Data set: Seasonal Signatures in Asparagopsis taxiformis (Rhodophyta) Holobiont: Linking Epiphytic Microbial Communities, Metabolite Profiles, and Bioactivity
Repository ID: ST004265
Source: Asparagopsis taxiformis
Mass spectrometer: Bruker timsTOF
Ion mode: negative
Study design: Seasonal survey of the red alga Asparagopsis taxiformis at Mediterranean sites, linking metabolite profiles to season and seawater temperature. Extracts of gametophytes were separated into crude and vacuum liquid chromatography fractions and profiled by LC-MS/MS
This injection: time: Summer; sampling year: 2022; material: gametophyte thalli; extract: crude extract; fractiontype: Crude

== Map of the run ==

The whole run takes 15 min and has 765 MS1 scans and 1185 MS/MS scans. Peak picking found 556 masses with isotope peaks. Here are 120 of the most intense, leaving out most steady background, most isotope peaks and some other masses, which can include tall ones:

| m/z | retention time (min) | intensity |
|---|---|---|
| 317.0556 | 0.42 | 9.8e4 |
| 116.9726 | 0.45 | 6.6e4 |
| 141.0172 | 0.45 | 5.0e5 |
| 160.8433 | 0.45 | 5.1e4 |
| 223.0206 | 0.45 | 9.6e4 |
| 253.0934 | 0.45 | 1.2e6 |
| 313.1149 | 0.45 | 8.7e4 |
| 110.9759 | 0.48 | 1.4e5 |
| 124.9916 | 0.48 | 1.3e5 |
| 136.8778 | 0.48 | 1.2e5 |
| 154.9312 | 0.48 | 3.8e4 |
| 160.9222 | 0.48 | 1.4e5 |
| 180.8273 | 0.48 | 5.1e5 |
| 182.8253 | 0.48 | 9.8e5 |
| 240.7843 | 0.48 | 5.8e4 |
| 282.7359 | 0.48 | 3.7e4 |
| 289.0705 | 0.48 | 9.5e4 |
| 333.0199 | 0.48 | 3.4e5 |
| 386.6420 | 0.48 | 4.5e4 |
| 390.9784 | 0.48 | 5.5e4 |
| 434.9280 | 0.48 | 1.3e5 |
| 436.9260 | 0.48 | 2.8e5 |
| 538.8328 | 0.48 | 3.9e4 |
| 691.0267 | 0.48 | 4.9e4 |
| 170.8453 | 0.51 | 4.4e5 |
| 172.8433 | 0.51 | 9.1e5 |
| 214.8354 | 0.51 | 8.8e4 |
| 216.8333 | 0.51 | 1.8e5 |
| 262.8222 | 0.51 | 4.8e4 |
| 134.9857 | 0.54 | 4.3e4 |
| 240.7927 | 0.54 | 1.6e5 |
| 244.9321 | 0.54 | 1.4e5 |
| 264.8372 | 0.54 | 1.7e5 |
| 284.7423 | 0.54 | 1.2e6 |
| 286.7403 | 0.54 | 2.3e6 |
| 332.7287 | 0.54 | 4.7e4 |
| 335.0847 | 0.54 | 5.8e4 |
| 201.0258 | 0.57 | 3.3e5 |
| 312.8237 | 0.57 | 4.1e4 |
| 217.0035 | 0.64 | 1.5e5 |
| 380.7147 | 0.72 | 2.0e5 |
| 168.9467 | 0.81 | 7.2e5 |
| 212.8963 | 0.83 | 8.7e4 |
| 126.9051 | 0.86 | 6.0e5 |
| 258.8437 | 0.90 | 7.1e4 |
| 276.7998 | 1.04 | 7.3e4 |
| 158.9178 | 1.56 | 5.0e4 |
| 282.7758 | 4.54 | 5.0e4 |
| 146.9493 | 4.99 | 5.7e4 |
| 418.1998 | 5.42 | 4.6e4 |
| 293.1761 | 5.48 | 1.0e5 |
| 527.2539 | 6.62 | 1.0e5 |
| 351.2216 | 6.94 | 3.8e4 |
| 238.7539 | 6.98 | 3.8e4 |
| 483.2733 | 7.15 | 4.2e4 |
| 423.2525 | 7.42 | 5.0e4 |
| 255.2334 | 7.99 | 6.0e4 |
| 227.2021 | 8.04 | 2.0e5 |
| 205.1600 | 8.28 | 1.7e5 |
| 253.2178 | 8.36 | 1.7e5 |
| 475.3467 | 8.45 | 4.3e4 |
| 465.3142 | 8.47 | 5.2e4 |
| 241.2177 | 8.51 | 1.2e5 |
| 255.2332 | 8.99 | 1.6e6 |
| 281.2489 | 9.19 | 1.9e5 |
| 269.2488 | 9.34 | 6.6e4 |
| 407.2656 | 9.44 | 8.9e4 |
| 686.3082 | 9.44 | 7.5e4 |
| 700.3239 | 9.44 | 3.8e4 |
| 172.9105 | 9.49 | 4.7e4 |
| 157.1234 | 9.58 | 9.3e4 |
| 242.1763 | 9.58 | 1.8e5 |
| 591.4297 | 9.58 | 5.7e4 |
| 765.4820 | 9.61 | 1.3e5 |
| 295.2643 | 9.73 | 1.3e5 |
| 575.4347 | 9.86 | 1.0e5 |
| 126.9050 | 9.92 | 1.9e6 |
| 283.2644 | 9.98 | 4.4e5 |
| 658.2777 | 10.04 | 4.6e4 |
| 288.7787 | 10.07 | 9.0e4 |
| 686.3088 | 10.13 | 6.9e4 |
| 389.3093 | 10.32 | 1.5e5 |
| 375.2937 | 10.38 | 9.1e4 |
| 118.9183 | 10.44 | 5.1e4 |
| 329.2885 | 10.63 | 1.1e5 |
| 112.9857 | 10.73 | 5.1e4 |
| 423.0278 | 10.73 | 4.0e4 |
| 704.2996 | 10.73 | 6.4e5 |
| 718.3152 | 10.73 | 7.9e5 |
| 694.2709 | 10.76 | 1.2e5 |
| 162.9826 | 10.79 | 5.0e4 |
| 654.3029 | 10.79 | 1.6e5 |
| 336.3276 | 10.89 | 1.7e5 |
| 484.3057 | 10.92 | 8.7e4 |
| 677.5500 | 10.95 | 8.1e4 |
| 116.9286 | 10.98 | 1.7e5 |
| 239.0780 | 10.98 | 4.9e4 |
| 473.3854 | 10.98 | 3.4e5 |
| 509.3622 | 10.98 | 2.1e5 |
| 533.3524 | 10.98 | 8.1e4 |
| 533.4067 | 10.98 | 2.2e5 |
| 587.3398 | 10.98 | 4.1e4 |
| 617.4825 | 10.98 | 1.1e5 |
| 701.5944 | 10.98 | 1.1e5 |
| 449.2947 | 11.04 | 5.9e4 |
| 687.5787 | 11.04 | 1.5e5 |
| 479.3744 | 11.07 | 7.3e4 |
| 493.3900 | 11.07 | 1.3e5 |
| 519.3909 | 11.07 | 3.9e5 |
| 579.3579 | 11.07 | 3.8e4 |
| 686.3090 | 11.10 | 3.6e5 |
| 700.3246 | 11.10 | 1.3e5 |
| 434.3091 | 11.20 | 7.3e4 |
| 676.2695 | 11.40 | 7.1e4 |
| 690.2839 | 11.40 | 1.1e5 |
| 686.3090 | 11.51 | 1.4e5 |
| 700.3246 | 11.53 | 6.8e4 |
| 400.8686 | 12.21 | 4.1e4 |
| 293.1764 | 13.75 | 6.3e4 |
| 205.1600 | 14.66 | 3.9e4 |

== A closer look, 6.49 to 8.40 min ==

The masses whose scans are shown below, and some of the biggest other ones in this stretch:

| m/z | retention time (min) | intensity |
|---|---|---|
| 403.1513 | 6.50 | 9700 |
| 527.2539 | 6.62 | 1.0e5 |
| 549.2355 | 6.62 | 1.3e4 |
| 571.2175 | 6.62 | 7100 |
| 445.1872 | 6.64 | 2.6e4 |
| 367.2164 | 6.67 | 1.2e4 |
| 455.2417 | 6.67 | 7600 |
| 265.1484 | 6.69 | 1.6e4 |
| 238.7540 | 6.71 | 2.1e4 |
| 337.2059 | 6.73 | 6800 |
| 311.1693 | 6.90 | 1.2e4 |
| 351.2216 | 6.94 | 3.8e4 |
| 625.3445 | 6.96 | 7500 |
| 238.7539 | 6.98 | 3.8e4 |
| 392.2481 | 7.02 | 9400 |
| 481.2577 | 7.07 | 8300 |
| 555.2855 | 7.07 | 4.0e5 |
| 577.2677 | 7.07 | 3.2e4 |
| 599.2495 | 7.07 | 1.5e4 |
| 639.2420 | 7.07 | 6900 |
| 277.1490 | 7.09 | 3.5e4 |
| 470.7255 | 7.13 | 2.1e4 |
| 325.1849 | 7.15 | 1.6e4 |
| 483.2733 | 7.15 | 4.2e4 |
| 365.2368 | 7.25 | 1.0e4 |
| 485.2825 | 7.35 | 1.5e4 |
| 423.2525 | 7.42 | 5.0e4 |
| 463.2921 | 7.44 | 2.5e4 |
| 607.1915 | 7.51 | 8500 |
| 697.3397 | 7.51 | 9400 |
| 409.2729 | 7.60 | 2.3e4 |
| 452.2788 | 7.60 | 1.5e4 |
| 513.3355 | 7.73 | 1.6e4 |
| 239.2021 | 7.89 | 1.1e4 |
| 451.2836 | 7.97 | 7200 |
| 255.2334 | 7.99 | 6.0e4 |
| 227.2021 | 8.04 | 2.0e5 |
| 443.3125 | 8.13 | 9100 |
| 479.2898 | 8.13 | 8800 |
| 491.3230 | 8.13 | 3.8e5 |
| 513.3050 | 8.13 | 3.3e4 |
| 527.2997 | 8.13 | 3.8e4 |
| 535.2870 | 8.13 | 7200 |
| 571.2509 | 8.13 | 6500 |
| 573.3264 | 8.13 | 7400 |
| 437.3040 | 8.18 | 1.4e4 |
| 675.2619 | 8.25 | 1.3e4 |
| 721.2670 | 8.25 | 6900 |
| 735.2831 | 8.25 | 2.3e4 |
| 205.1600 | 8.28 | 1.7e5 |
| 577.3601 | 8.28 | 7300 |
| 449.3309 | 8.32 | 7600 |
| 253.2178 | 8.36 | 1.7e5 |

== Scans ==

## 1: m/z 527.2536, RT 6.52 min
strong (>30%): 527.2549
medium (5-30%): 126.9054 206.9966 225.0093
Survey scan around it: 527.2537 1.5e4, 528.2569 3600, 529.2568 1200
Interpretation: Best ion formula, uncertain: C23H43O11S-. This scan alone may not settle the call.

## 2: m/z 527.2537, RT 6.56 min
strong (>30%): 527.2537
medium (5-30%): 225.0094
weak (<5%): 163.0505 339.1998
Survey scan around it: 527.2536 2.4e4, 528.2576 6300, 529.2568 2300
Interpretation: Best ion formula, uncertain: C23H43O11S-. This scan alone may not settle the call.

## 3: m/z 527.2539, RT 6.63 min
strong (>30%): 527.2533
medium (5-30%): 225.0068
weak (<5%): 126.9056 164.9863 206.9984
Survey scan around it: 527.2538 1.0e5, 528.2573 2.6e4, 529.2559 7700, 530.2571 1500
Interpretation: Assigned ions: 225.0068 C6H9O7S-, 164.9863 C4H5O5S-. Tentatively the lipid SQMG 14:0 (C23H44O11S, [M-H]-).

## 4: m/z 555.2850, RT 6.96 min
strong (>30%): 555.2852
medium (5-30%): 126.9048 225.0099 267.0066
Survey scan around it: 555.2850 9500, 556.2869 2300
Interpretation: Ion formula C25H47O11S-; adduct and structure open. This scan alone may not settle the call.

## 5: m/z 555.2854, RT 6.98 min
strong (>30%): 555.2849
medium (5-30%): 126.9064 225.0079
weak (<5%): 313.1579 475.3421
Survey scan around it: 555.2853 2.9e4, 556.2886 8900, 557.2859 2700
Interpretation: Tentatively the lipid SQMG 16:0 (C25H48O11S, [M-H]-).

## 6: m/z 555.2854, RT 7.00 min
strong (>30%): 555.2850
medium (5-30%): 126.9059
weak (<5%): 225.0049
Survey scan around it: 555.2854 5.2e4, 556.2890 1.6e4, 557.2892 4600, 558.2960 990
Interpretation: Ion formula C25H47O11S-; adduct and structure open. This scan alone may not settle the call.

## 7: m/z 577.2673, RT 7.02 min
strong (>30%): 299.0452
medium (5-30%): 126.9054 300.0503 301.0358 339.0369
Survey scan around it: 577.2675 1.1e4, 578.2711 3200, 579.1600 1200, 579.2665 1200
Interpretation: Appears at about the same time as scan 5, and together they fit one molecule, C25H48O11S, as [M-H]- there and [M+Na-2H]- here. Tentatively the lipid SQMG 16:0 (C25H48O11S, [M+Na-2H]-). This ion alone may not settle the call.

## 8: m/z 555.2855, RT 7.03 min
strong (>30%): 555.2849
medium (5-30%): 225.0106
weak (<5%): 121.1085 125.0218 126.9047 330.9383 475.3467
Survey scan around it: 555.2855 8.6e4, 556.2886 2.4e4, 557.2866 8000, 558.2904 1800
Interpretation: Ion formula C25H47O11S-; adduct and structure open. This scan alone may not settle the call.

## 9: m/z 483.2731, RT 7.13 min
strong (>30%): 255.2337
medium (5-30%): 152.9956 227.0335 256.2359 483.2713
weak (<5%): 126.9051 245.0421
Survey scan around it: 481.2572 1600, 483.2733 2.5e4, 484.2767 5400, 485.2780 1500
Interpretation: Fragments: 255.2337 C16H31O2-, 227.0335 C6H12O7P-, 152.9956 C3H6O5P-. LPG 16:0, C22H45O9P, [M-H]-; lysophosphatidylglycerol by its class-specific fragments.

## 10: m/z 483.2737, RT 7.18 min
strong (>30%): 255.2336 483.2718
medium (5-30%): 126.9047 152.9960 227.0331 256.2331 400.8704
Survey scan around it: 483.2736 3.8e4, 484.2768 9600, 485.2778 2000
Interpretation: LPG 16:0, C22H45O9P, [M-H]-; lysophosphatidylglycerol by its class-specific fragments. Branching and the place of the chain on the backbone are not determined.

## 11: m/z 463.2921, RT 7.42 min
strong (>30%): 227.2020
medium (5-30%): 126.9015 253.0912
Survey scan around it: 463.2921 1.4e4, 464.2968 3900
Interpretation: Tentatively the lipid MGMG 14:0 (C23H44O9, [M-H]-).

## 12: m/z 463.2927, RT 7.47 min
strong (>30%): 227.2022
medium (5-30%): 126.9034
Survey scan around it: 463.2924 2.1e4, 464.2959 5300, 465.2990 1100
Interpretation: Tentatively the lipid MGMG 14:0 (C23H44O9, [M-H]-).

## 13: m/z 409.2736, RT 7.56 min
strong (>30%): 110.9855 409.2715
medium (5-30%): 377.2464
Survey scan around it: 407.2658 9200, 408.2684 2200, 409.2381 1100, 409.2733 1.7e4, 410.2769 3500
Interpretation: Precursor loses CH4O to 377.2464. Likely formula C20H43O6P ([M-H]-, ion C20H42O6P-). Likely class: Glycerophospholipids.
Possible structures for C20H43O6P [M-H]- (probability):
0.48 mlpa(O-16:0), CCCCCCCCCCCCCCCCOCC(O)COP(=O)(O)OC
0.03 CCCCCCCCCCCCCCCCOCC(CO)OP(=O)(O)OC (in silico)
0.49 not listed

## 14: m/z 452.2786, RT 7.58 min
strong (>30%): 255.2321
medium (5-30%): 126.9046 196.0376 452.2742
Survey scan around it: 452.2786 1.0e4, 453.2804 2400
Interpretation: Ion formula C21H43NO7P-; adduct and structure open.

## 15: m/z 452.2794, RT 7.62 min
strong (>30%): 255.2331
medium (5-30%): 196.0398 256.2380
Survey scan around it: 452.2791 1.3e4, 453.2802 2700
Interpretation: Likely the lipid LPE 16:0 (C21H44NO7P, [M-H]-).

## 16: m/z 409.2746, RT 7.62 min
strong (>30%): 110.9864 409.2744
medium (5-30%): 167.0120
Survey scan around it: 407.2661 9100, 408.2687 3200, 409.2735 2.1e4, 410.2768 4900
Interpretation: Best ion formula, uncertain: C20H42O6P-. This scan alone may not settle the call.

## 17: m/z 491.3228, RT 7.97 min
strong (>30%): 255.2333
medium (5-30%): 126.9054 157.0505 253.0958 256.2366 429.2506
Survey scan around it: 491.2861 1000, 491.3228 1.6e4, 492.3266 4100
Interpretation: Tentatively the lipid MGMG 16:0 (C25H48O9, [M-H]-). This scan alone may not settle the call.

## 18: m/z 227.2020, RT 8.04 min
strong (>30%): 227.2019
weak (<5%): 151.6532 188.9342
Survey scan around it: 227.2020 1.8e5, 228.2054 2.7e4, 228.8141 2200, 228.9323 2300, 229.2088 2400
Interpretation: Ion formula C14H27O2-; adduct and structure open. This scan alone may not settle the call.

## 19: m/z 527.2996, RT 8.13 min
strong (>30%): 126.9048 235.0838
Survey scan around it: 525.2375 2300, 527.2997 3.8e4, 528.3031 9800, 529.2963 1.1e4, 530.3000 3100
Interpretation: Comes out with scan 17, and the two masses fit one molecule, C25H48O9, as [M-H]- there and [M+Cl]- here. The ion is then C25H48ClO9-.

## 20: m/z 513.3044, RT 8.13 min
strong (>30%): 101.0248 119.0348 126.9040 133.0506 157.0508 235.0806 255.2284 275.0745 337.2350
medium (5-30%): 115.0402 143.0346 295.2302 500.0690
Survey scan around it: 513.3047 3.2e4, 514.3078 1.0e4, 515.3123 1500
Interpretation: Comes out with scan 17, and together they fit one molecule, C25H48O9, as [M-H]- there and [M+Na-2H]- here. Tentatively the lipid MGMG 16:0 (C25H48O9, [M+Na-2H]-). This ion alone may not settle the call.

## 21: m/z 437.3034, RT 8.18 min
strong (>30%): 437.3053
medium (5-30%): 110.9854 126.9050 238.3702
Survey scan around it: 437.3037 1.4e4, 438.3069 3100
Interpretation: Best ion formula, uncertain: C22H46O6P-. This scan alone may not settle the call.

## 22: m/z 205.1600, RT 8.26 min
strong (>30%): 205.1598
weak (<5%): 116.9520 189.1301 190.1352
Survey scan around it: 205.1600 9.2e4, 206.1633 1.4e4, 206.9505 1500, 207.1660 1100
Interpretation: Ion formula C14H21O-; adduct and structure open. This scan alone may not settle the call.

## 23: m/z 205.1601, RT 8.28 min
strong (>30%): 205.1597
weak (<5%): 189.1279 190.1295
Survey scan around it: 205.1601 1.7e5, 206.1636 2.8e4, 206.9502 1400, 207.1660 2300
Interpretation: Tentatively 2,4-di-tert-Butylphenol, CC(C)(C)c1ccc(O)c(C(C)(C)C)c1 (C14H22O, [M-H]-).
Possible structures for C14H22O [M-H]- (probability):
0.54 2,4-di-tert-Butylphenol, CC(C)(C)c1ccc(O)c(C(C)(C)C)c1
0.09 2,6-Di-tert-butylphenol, CC(C)(C)c1cccc(C(C)(C)C)c1O
0.06 2,5-Di-tert-butylphenol, CC(C)(C)c1ccc(C(C)(C)C)c(O)c1
0.31 not listed

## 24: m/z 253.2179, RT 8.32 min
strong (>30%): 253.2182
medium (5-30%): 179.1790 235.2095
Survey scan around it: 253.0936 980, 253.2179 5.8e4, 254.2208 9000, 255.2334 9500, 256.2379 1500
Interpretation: Ion formula C16H29O2-; adduct and structure open. This scan alone may not settle the call.

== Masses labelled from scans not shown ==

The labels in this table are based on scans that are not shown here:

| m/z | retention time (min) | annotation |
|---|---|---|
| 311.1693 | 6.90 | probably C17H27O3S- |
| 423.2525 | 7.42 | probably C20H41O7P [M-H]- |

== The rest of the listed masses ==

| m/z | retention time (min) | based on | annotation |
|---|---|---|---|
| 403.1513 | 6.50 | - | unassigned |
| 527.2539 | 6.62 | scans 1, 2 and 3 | tentatively SQMG 14:0, C23H44O11S [M-H]- |
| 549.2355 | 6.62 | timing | probably [M+Na-2H]- of the molecule that gives 527.2539 (tentatively SQMG 14:0) |
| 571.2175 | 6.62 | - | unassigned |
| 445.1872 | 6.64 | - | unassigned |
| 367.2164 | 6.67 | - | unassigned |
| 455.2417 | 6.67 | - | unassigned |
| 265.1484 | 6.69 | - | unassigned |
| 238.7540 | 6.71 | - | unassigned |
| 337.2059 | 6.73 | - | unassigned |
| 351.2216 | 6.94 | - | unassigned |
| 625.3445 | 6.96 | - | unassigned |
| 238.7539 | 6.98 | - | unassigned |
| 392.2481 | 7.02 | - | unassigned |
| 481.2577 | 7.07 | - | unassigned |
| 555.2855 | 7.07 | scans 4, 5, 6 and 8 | tentatively SQMG 16:0, C25H48O11S [M-H]- |
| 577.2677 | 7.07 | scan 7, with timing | probably [M+Na-2H]- of the molecule that gives 555.2855 (tentatively SQMG 16:0) |
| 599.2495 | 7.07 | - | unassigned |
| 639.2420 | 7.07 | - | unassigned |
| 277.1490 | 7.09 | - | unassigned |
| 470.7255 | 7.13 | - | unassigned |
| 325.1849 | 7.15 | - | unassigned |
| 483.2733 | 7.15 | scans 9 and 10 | LPG 16:0, C22H45O9P [M-H]- |
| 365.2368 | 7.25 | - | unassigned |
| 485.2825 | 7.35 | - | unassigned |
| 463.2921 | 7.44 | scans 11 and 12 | tentatively MGMG 14:0, C23H44O9 [M-H]- |
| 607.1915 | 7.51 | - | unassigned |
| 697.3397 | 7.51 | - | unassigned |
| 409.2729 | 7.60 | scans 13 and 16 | probably C20H43O6P [M-H]- |
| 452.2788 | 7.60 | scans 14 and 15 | likely LPE 16:0, C21H44NO7P [M-H]- |
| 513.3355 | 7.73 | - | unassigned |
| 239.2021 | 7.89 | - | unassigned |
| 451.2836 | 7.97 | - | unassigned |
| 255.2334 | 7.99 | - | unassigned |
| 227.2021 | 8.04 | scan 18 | probably C14H27O2- |
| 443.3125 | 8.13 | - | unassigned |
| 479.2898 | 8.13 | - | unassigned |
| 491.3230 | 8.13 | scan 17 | tentatively MGMG 16:0, C25H48O9 [M-H]- |
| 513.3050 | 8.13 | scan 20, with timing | probably [M+Na-2H]- of the molecule that gives 491.3230 (tentatively MGMG 16:0) |
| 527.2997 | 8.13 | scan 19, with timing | probably [M+Cl]- of the molecule that gives 491.3230 (tentatively MGMG 16:0) |
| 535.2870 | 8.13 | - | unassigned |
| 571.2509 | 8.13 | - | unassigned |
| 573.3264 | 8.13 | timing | probably [M-H+CH3COONa]- of the molecule that gives 491.3230 (tentatively MGMG 16:0) |
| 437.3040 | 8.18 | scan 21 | tentatively C22H46O6P- |
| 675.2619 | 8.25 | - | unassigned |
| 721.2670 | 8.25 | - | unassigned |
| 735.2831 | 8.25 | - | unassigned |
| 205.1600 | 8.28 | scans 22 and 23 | tentatively 2,4-di-tert-Butylphenol, C14H22O [M-H]-, usually a lab contaminant |
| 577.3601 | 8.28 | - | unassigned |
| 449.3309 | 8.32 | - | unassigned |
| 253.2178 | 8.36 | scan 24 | probably C16H29O2- |

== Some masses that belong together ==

- At 6.62 min, 2 masses probably come from one molecule, tentatively SQMG 14:0 (C23H44O11S): 527.2539 [M-H]- and 549.2355 [M+Na-2H]-.
- At 7.07 min, 2 masses probably come from one molecule, tentatively SQMG 16:0 (C25H48O11S): 555.2855 [M-H]- and 577.2677 [M+Na-2H]-.
- At 8.13 min, 4 masses probably come from one molecule, tentatively MGMG 16:0 (C25H48O9): 491.3230 [M-H]-, 527.2997 [M+Cl]-, 513.3050 [M+Na-2H]- and 573.3264 [M-H+CH3COONa]-.